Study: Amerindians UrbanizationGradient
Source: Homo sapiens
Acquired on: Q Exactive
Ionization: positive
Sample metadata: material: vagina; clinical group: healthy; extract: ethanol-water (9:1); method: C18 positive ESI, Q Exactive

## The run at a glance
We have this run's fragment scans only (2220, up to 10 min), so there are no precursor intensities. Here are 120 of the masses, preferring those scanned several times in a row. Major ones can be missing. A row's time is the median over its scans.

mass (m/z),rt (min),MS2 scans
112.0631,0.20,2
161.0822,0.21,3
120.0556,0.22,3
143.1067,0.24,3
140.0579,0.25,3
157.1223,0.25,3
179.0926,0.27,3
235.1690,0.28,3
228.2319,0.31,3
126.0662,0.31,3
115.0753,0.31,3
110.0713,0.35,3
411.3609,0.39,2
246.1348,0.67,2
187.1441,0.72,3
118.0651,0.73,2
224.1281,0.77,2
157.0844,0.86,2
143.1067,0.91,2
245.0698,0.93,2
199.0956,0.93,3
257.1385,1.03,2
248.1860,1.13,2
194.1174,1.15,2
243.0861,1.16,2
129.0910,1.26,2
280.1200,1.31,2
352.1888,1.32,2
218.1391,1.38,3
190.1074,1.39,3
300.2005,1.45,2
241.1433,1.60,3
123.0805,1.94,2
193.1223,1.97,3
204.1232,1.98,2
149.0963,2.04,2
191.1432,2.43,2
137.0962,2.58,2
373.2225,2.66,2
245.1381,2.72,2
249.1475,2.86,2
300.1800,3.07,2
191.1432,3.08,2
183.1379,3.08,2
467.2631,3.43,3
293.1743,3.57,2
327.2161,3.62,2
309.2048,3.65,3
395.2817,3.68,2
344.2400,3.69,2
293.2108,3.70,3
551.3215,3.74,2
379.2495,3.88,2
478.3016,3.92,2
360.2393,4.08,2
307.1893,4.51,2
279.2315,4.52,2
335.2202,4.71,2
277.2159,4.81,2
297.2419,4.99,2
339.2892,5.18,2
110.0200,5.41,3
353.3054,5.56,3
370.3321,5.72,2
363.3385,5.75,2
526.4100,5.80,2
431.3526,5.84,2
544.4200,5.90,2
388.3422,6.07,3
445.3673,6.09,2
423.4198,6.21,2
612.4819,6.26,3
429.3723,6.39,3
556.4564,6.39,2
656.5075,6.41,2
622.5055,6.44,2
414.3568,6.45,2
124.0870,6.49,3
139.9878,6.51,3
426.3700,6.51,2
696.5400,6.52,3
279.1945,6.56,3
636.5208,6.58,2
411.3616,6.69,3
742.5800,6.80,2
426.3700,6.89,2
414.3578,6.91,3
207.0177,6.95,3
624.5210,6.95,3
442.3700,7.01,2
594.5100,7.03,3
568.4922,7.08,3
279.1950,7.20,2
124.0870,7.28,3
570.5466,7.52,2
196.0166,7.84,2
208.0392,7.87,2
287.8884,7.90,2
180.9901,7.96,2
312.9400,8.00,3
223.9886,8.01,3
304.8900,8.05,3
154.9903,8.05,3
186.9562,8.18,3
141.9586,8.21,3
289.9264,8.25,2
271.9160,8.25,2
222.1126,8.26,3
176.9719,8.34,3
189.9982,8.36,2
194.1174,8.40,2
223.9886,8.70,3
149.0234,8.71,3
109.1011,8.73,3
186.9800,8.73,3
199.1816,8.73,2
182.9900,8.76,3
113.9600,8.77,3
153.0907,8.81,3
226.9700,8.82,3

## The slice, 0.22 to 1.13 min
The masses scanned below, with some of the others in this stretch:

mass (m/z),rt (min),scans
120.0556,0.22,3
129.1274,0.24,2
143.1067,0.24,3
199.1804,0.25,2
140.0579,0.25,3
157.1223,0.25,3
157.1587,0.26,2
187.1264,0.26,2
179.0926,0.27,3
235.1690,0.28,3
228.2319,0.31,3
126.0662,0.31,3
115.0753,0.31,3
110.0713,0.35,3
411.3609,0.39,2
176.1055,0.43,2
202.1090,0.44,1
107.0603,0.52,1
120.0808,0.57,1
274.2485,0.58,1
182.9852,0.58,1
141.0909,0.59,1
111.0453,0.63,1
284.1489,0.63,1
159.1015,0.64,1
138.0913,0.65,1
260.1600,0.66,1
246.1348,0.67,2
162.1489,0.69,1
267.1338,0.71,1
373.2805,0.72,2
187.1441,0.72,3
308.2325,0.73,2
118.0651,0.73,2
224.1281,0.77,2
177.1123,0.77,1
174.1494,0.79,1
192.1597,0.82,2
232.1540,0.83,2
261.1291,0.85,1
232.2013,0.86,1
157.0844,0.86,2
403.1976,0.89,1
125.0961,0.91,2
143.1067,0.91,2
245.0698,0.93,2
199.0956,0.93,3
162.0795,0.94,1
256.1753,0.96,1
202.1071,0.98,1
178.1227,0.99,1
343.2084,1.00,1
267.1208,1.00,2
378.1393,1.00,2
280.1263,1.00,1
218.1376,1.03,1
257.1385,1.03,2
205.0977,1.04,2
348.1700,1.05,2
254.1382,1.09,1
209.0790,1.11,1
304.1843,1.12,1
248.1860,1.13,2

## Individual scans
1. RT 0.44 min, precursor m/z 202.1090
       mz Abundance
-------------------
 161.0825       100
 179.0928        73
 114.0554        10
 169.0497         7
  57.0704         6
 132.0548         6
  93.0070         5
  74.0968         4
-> The ion is C10H12N5+.
Assigned peaks:
161.0825 C8H9N4+ loss of C2H3N
57.0704 C4H9+

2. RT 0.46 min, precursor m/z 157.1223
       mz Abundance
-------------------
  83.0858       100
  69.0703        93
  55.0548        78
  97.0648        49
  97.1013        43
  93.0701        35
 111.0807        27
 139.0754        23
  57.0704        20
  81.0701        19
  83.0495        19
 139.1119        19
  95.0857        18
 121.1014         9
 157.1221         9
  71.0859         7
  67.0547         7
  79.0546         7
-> C9H17O2+; most likely C9H16O2 as [M+H]+. No structure assigned. Class: Lactones.
Ranked candidates for C9H16O2 [M+H]+:
Hept-trans-2-en-1-yl acetate, CCCCC=CCOC(C)=O 7%
hex-2-en-1-yl propanoate, CCCC=CCOC(=O)CC 6%
Delta-nonalactone, CCCCC1CCCC(=O)O1 4%
Allyl hexanoate, C=CCOC(=O)CCCCC 3%
something else 80%
Assigned peaks:
157.1221 precursor
139.1119 C9H15O+ loss of H2O
111.0807 C7H11O+ loss of C2H6O
97.1013 C7H13+ loss of C2H4O2
97.0648 C6H9O+ loss of C3H8O
95.0857 C7H11+ loss of C2H6O2
93.0701 C7H9+
83.0858 C6H11+ loss of C3H6O2
83.0495 C5H7O+ loss of C4H10O
81.0701 C6H9+ loss of C3H8O2
79.0546 C6H7+
71.0859 C5H11+ loss of C4H6O2
69.0703 C5H9+ loss of C4H8O2
67.0547 C5H7+ loss of C4H10O2
57.0704 C4H9+
55.0548 C4H7+

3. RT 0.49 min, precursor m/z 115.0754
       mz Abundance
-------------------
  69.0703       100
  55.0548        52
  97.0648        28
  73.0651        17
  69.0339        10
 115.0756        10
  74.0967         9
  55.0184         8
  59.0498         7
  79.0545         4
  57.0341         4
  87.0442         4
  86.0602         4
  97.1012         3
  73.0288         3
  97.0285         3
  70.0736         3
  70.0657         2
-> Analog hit: Mevalolactone | CC1(O)CCOC(=O)C1 | [M+H]+ | delta -15.9949 | -O. 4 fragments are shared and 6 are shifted. Likely C6H10O2, observed as [M+H]+. Suggests one oxygen fewer (a deoxy form). The link is tentative.
Assigned peaks:
115.0756 precursor
97.0648 C6H9O+ loss of H2O
87.0442 C4H7O2+ loss of C2H4
79.0545 C6H7+ loss of 2 H2O
73.0651 C4H9O+ loss of C2H2O
69.0703 C5H9+ loss of CH2O2
69.0339 C4H5O+ loss of C2H6O
59.0498 C3H7O+ loss of C3H4O
55.0548 C4H7+ loss of C2H4O2

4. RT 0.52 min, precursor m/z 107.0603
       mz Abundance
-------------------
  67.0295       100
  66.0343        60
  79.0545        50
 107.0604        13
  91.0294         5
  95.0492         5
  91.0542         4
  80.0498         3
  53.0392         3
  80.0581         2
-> The ion is C6H7N2+.
Assigned peaks:
107.0604 precursor
91.0294 C5H3N2+ loss of CH4
67.0295 C3H3N2+ loss of C3H4
66.0343 C4H4N+ loss of C2H3N

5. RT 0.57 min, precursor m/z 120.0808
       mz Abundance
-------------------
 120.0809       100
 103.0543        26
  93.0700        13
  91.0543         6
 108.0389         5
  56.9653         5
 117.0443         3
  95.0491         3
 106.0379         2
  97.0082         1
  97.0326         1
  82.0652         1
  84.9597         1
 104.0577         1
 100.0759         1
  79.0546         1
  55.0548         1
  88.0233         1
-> The ion is C8H10N+.
Assigned peaks:
120.0809 precursor
103.0543 C8H7+ loss of NH3
93.0700 C7H9+ loss of HCN
91.0543 C7H7+ loss of CH3N
82.0652 C5H8N+ loss of C3H2

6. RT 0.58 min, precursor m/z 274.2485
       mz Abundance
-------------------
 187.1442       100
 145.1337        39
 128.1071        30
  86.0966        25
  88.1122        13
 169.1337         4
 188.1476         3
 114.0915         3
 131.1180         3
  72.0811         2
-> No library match. Ranked ion formulas (unconfirmed): C14H32N3O2+ 0.69. The first would be C14H31N3O2 as [M+H]+. If C14H32N3O2+: peaks explained: 187.1442 C9H19N2O2+, 145.1337 C7H17N2O+, 128.1071 C7H14NO+, 88.1122 C5H14N+, 86.0966 C5H12N+.

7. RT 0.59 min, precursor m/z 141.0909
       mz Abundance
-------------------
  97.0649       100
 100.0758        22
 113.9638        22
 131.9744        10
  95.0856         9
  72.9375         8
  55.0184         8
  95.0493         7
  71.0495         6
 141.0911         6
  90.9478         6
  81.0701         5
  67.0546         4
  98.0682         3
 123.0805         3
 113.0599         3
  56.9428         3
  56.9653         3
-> The ion is C8H13O2+.
Assigned peaks:
141.0911 precursor
97.0649 C6H9O+ loss of C2H4O
95.0856 C7H11+ loss of CH2O2
95.0493 C6H7O+ loss of C2H6O
81.0701 C6H9+ loss of C2H4O2
71.0495 C4H7O+ loss of C4H6O
67.0546 C5H7+ loss of C3H6O2
55.0184 C3H3O+ loss of C5H10O

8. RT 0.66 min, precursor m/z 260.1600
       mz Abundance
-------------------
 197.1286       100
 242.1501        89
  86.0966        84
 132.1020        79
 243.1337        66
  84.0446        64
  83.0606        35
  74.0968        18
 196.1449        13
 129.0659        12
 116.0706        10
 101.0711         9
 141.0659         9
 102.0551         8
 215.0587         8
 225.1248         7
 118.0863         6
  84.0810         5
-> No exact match. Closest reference: gamma-Glutamylleucine, CC(C)CC(N=C(O)CCC(N)C(=O)O)C(=O)O ([M+H]+ 261.1445), shifted by -0.9840 (+HN -O). (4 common, 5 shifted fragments) Ion C11H22N3O4+, neutral C11H21N3O4. The link is tentative.
Assigned peaks:
243.1337 C11H19N2O4+ loss of NH3
242.1501 C11H20N3O3+ loss of H2O
197.1286 C10H17N2O2+ loss of CH5NO2
141.0659 C6H9N2O2+
132.1020 C6H14NO2+
129.0659 C5H9N2O2+
102.0551 C4H8NO2+
101.0711 C4H9N2O+
86.0966 C5H12N+
84.0446 C4H6NO+
83.0606 C4H7N2+

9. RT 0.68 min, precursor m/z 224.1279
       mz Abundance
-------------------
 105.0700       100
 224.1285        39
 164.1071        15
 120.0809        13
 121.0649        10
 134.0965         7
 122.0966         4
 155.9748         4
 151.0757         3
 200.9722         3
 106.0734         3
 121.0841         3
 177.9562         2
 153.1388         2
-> The ion is C12H18NO3+.
Assigned peaks:
224.1285 precursor
164.1071 C10H14NO+ loss of C2H4O2
134.0965 C9H12N+ loss of C3H6O3
122.0966 C8H12N+
121.0649 C8H9O+
120.0809 C8H10N+
105.0700 C8H9+

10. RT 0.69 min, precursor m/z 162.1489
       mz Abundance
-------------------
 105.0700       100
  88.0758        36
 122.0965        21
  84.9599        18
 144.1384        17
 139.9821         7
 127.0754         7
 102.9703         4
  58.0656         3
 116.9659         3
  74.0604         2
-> C8H20NO2+; most likely C8H19NO2 as [M+H]+. No structure assigned. Some main peaks are unassigned, so the spectrum may be mixed.

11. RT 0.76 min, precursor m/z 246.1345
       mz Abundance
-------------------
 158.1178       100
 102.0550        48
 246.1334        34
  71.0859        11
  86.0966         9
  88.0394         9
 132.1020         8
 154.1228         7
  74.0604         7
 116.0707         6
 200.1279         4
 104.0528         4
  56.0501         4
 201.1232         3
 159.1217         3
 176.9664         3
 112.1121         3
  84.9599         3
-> Tentative composition C11H20NO5+. Class: Carboxylic acids and derivatives.
Assigned peaks:
246.1334 precursor
200.1279 C10H18NO3+ loss of CH2O2
158.1178 C8H16NO2+ loss of C3H4O3
154.1228 C9H16NO+ loss of C2H4O4
132.1020 C6H14NO2+
116.0707 C5H10NO2+
102.0550 C4H8NO2+
88.0394 C3H6NO2+
86.0966 C5H12N+
74.0604 C3H8NO+
71.0859 C5H11+

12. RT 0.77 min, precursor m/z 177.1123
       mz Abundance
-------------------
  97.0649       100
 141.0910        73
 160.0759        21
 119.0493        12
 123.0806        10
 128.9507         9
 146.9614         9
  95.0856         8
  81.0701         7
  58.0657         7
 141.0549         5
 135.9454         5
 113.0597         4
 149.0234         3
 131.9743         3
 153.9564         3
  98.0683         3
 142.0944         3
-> C8H17O4+; most likely C8H16O4 as [M+H]+. No structure assigned.
Ranked candidates for C8H16O4 [M+H]+:
CC(O)C1(O)CCC(O)OC1C (in silico) 18%
2,3-Dihydropyrenophorolic acid, CC(O)CCC(O)CCC(=O)O 4%
something else 78%
Assigned peaks:
141.0910 C8H13O2+ loss of 2 H2O
97.0649 C6H9O+
95.0856 C7H11+
81.0701 C6H9+

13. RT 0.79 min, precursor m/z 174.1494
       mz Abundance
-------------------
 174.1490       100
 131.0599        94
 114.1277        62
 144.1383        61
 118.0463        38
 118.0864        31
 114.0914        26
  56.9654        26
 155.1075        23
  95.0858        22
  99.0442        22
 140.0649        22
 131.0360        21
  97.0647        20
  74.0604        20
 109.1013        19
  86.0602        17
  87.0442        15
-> C9H20NO2+; most likely C9H19NO2 as [M+H]+. No structure assigned.
Assigned peaks:
174.1490 precursor
144.1383 C8H18NO+ loss of CH2O
118.0864 C5H12NO2+ loss of C4H8
114.1277 C7H16N+ loss of C2H4O2
114.0914 C6H12NO+ loss of C3H8O
109.1013 C8H13+
97.0647 C6H9O+
95.0858 C7H11+
87.0442 C4H7O2+ loss of C5H13N
86.0602 C4H8NO+ loss of C5H12O
74.0604 C3H8NO+

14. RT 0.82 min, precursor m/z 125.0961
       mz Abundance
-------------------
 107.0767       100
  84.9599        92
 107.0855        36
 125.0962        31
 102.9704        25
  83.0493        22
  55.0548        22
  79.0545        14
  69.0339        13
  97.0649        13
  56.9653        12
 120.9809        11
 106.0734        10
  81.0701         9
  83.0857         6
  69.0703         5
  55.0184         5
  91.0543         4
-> The ion is C8H13O+. Some main peaks are unassigned, so the spectrum may be mixed.

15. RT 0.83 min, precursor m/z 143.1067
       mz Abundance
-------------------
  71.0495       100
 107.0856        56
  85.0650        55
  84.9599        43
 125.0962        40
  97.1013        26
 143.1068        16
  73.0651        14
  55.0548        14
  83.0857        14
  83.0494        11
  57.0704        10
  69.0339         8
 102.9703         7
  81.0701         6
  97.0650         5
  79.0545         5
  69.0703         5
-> The ion is C8H15O2+.
Assigned peaks:
143.1068 precursor
107.0856 C8H11+ loss of 2 H2O
97.1013 C7H13+ loss of CH2O2
97.0650 C6H9O+ loss of C2H6O
85.0650 C5H9O+ loss of C3H6O
83.0857 C6H11+ loss of C2H4O2
83.0494 C5H7O+ loss of C3H8O
81.0701 C6H9+ loss of C2H6O2
79.0545 C6H7+
73.0651 C4H9O+ loss of C4H6O
71.0495 C4H7O+ loss of C4H8O
69.0703 C5H9+ loss of C3H6O2
69.0339 C4H5O+ loss of C4H10O
57.0704 C4H9+ loss of C4H6O2
55.0548 C4H7+ loss of C4H8O2

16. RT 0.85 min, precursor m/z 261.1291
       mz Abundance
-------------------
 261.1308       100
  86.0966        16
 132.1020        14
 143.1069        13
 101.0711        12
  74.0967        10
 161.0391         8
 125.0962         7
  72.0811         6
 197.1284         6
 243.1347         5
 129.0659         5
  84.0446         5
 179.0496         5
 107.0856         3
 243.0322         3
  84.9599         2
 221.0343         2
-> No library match. Formula: undetermined. Small ions: 107.0856 C8H11+.

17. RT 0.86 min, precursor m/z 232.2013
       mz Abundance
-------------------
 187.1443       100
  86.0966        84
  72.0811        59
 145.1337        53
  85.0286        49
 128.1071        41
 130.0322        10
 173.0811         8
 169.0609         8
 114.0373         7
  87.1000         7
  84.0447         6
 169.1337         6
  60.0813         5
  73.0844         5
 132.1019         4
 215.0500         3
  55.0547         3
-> C11H26N3O2+; most likely C11H22N2O2 as [M+NH4]+. No structure assigned. Class: Carboxylic acids and derivatives.
Assigned peaks:
187.1443 C9H19N2O2+ loss of C2H7N
169.1337 C9H17N2O+
145.1337 C7H17N2O+ loss of C4H9NO
132.1019 C6H14NO2+
128.1071 C7H14NO+
86.0966 C5H12N+
85.0286 C4H5O2+
84.0447 C4H6NO+
72.0811 C4H10N+
60.0813 C3H10N+

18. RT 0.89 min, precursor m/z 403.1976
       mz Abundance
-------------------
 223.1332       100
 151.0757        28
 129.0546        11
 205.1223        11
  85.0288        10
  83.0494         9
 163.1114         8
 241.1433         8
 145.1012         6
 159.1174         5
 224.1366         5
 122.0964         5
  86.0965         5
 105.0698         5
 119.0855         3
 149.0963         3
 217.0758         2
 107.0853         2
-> C19H31O9+; most likely C19H30O9 as [M+H]+. No structure assigned.
Assigned peaks:
241.1433 C13H21O4+
223.1332 C13H19O3+
205.1223 C13H17O2+
163.1114 C11H15O+
159.1174 C12H15+
151.0757 C9H11O2+
145.1012 C11H13+
129.0546 C6H9O3+
105.0698 C8H9+
85.0288 C4H5O2+
83.0494 C5H7O+

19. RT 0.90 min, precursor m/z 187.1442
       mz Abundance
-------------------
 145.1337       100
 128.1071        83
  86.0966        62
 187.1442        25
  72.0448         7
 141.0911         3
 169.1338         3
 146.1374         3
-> N-(5-acetamidopentyl)acetamide, C9H18N2O2, [M+H]+, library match (level 2). SMILES CC(=O)NCCCCCNC(C)=O. Class: Organic acids and derivatives > Carboxylic acids and derivatives.
Assigned peaks:
187.1442 precursor
169.1338 C9H17N2O+ loss of H2O
145.1337 C7H17N2O+ loss of C2H2O
128.1071 C7H14NO+ (*CCCCCNC(C)=O)
86.0966 C5H12N+
72.0448 C3H6NO+

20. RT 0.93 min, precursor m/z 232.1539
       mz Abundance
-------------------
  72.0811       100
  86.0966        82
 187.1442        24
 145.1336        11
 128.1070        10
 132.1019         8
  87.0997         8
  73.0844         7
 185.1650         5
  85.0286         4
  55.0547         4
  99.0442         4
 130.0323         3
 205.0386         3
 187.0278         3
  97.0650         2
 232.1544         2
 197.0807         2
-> The ion is C11H22NO4+. Class: Carboxylic acids and derivatives.
Assigned peaks:
232.1544 precursor
132.1019 C6H14NO2+
128.1070 C7H14NO+
86.0966 C5H12N+
85.0286 C4H5O2+
72.0811 C4H10N+
55.0547 C4H7+

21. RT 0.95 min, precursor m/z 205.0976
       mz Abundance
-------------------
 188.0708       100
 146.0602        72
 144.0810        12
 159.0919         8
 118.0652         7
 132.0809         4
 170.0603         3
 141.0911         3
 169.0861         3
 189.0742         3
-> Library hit: Tryptophan; C11H12N2O2; [M+H]+; C(c1c[nH]c2ccccc12)C(N)C(=O)O. Alternative with the same formula: O=C(O)CNCc1c[nH]c2ccccc12. Compound class: Indoles and derivatives.
Assigned peaks:
188.0708 C11H10NO2+ loss of NH3
170.0603 C11H8NO+ loss of H2O + NH3
159.0919 C10H11N2+ loss of CH2O2
146.0602 C9H8NO+ loss of C2H5NO
144.0810 C10H10N+ loss of CH3NO2
132.0809 C9H10N+ loss of C2H3NO2
118.0652 C8H8N+ loss of C3H5NO2

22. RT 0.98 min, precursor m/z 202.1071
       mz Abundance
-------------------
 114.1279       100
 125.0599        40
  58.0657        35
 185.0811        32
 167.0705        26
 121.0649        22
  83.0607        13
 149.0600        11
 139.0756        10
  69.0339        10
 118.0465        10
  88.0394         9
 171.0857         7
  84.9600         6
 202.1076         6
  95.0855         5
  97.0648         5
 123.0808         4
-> The ion is C9H16NO4+.
Assigned peaks:
202.1076 precursor
185.0811 C9H13O4+ loss of NH3
167.0705 C9H11O3+ loss of H2O + NH3
149.0600 C9H9O2+ loss of 2 H2O + NH3
139.0756 C8H11O2+ loss of CH5NO2
125.0599 C7H9O2+ loss of C2H7NO2
121.0649 C8H9O+
97.0648 C6H9O+
95.0855 C7H11+
69.0339 C4H5O+

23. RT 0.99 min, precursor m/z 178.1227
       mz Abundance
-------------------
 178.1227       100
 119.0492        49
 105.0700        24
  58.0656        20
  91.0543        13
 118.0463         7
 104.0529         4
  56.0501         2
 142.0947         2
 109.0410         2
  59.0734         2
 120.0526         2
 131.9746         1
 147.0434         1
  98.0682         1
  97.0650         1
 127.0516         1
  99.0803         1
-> The ion is C11H16NO+.
Ranked candidates for C11H16NO [M]+:
(2-formylphenyl)methyl-trimethylazanium, C[N+](C)(C)Cc1ccccc1C=O 16%
trimethyl(phenacyl)azanium, C[N+](C)(C)CC(=O)c1ccccc1 9%
(3-formylphenyl)methyl-trimethylazanium, C[N+](C)(C)Cc1cccc(C=O)c1 6%
something else 69%
Assigned peaks:
178.1227 precursor
119.0492 C8H7O+ loss of C3H9N
105.0700 C8H9+ loss of C3H7NO
91.0543 C7H7+ loss of C4H9NO
58.0656 C3H8N+
56.0501 C3H6N+

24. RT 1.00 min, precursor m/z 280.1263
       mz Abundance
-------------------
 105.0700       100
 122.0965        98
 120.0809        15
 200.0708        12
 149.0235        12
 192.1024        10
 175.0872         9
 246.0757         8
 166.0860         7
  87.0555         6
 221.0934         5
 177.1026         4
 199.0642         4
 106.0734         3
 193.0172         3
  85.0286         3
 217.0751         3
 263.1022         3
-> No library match. Formula: undetermined. Small ions: 122.0965 C8H12N+, 120.0809 C8H10N+, 87.0555 C3H7N2O+. Often a marker: 120.0809 (phenylalanine immonium); isomers are possible.

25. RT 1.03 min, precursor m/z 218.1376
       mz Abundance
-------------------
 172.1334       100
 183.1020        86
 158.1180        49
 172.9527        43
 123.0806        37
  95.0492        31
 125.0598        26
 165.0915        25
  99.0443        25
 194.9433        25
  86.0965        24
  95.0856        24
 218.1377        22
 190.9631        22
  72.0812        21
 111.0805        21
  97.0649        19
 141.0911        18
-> The ion is C10H20NO4+.
Assigned peaks:
218.1377 precursor
183.1020 C10H15O3+ loss of H2O + NH3
172.1334 C9H18NO2+ loss of CH2O2
165.0915 C10H13O2+ loss of 2 H2O + NH3
158.1180 C8H16NO2+ loss of C2H4O2
141.0911 C8H13O2+ loss of C2H7NO2
125.0598 C7H9O2+
111.0805 C7H11O+
99.0443 C5H7O2+
97.0649 C6H9O+
95.0856 C7H11+
95.0492 C6H7O+

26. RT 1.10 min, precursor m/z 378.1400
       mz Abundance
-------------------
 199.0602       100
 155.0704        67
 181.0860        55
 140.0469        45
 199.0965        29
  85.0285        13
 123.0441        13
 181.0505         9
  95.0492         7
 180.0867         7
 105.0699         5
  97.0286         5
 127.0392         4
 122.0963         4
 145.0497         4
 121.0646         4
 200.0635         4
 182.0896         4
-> [M+NH4]+ of C15H20O10: Glucosyringic acid, COc1cc(C(=O)O)cc(OC)c1OC1OC(CO)C(O)C(O)C1O, or an isomer much like it. Class: Tannins.
Ranked candidates for C15H20O10 [M+NH4]+:
Glucosyringic acid, COc1cc(C(=O)O)cc(OC)c1OC1OC(CO)C(O)C(O)C1O 35%
Benzoic acid + 1O, 2MeO, O-Hex, COc1cc(C(=O)OC2OC(CO)C(O)C(O)C2O)cc(OC)c1O 18%
something else 47%
Assigned peaks:
199.0965 C10H15O4+
199.0602 C9H11O5+
181.0860 C10H13O3+
181.0505 C9H9O4+
180.0867 C6H14NO5+
155.0704 C8H11O3+
140.0469 C7H8O3+•
127.0392 C6H7O3+
123.0441 C7H7O2+
105.0699 C8H9+
97.0286 C5H5O2+
95.0492 C6H7O+
85.0285 C4H5O2+

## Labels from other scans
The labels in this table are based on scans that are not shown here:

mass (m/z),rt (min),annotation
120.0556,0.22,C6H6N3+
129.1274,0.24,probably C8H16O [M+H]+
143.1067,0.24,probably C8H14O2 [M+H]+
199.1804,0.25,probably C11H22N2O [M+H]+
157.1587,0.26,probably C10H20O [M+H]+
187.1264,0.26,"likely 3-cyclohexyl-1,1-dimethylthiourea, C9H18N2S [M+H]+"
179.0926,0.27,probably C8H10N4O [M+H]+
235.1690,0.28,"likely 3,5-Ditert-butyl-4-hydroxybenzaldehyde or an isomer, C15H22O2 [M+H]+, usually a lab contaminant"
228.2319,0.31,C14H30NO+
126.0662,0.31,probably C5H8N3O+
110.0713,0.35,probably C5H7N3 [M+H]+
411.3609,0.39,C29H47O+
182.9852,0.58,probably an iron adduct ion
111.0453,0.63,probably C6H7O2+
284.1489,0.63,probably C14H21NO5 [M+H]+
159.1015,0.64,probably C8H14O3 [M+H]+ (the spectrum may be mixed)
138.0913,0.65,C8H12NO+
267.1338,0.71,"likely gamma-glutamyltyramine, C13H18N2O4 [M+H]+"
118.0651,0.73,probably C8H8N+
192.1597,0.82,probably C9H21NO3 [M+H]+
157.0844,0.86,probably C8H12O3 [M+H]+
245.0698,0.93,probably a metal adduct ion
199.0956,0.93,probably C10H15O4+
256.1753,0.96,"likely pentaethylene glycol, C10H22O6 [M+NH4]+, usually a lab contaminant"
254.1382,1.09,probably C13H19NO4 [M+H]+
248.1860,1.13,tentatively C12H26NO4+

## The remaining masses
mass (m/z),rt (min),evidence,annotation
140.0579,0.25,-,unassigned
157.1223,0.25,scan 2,probably C9H16O2 [M+H]+
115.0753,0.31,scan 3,probably C6H10O2 [M+H]+
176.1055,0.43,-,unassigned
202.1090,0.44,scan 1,C10H12N5+
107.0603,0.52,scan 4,C6H7N2+
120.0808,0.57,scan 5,C8H10N+
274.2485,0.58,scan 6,unassigned
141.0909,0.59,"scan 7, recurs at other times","C8H13O2+ (perhaps background, or a peak's tail)"
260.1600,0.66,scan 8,probably C11H21N3O4 [M+H]+
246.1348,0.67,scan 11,tentatively C11H20NO5+
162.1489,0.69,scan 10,probably C8H19NO2 [M+H]+ (the spectrum may be mixed)
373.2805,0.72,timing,probably [2M+H]+ of the molecule that gives 187.1441 (putatively N-(5-acetamidopentyl)acetamide)
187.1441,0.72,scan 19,"putatively N-(5-acetamidopentyl)acetamide, C9H18N2O2 [M+H]+"
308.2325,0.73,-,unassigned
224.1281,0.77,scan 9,C12H18NO3+
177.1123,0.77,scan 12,probably C8H16O4 [M+H]+
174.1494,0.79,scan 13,probably C9H19NO2 [M+H]+
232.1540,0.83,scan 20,C11H22NO4+
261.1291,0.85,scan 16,unassigned
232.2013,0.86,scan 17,probably C11H22N2O2 [M+NH4]+
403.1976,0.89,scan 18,probably C19H30O9 [M+H]+
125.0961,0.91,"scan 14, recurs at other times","probably C8H13O+ (the spectrum may be mixed) (perhaps background, or a peak's tail)"
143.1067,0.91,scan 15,C8H15O2+
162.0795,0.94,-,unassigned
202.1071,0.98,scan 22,C9H16NO4+
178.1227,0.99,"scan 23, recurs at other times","C11H16NO+ (perhaps background, or a peak's tail)"
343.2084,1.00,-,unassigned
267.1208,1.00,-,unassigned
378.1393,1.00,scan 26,"Glucosyringic acid or an isomer, C15H20O10 [M+NH4]+"
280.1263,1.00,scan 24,unassigned
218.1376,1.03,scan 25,C10H20NO4+
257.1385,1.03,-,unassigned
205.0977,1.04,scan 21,"putatively Tryptophan or an isomer, C11H12N2O2 [M+H]+"
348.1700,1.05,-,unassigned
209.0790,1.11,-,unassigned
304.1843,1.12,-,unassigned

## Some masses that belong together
- At 0.72 min, 2 masses probably come from one molecule, putatively N-(5-acetamidopentyl)acetamide (C9H18N2O2): 187.1441 [M+H]+ and 373.2805 [2M+H]+.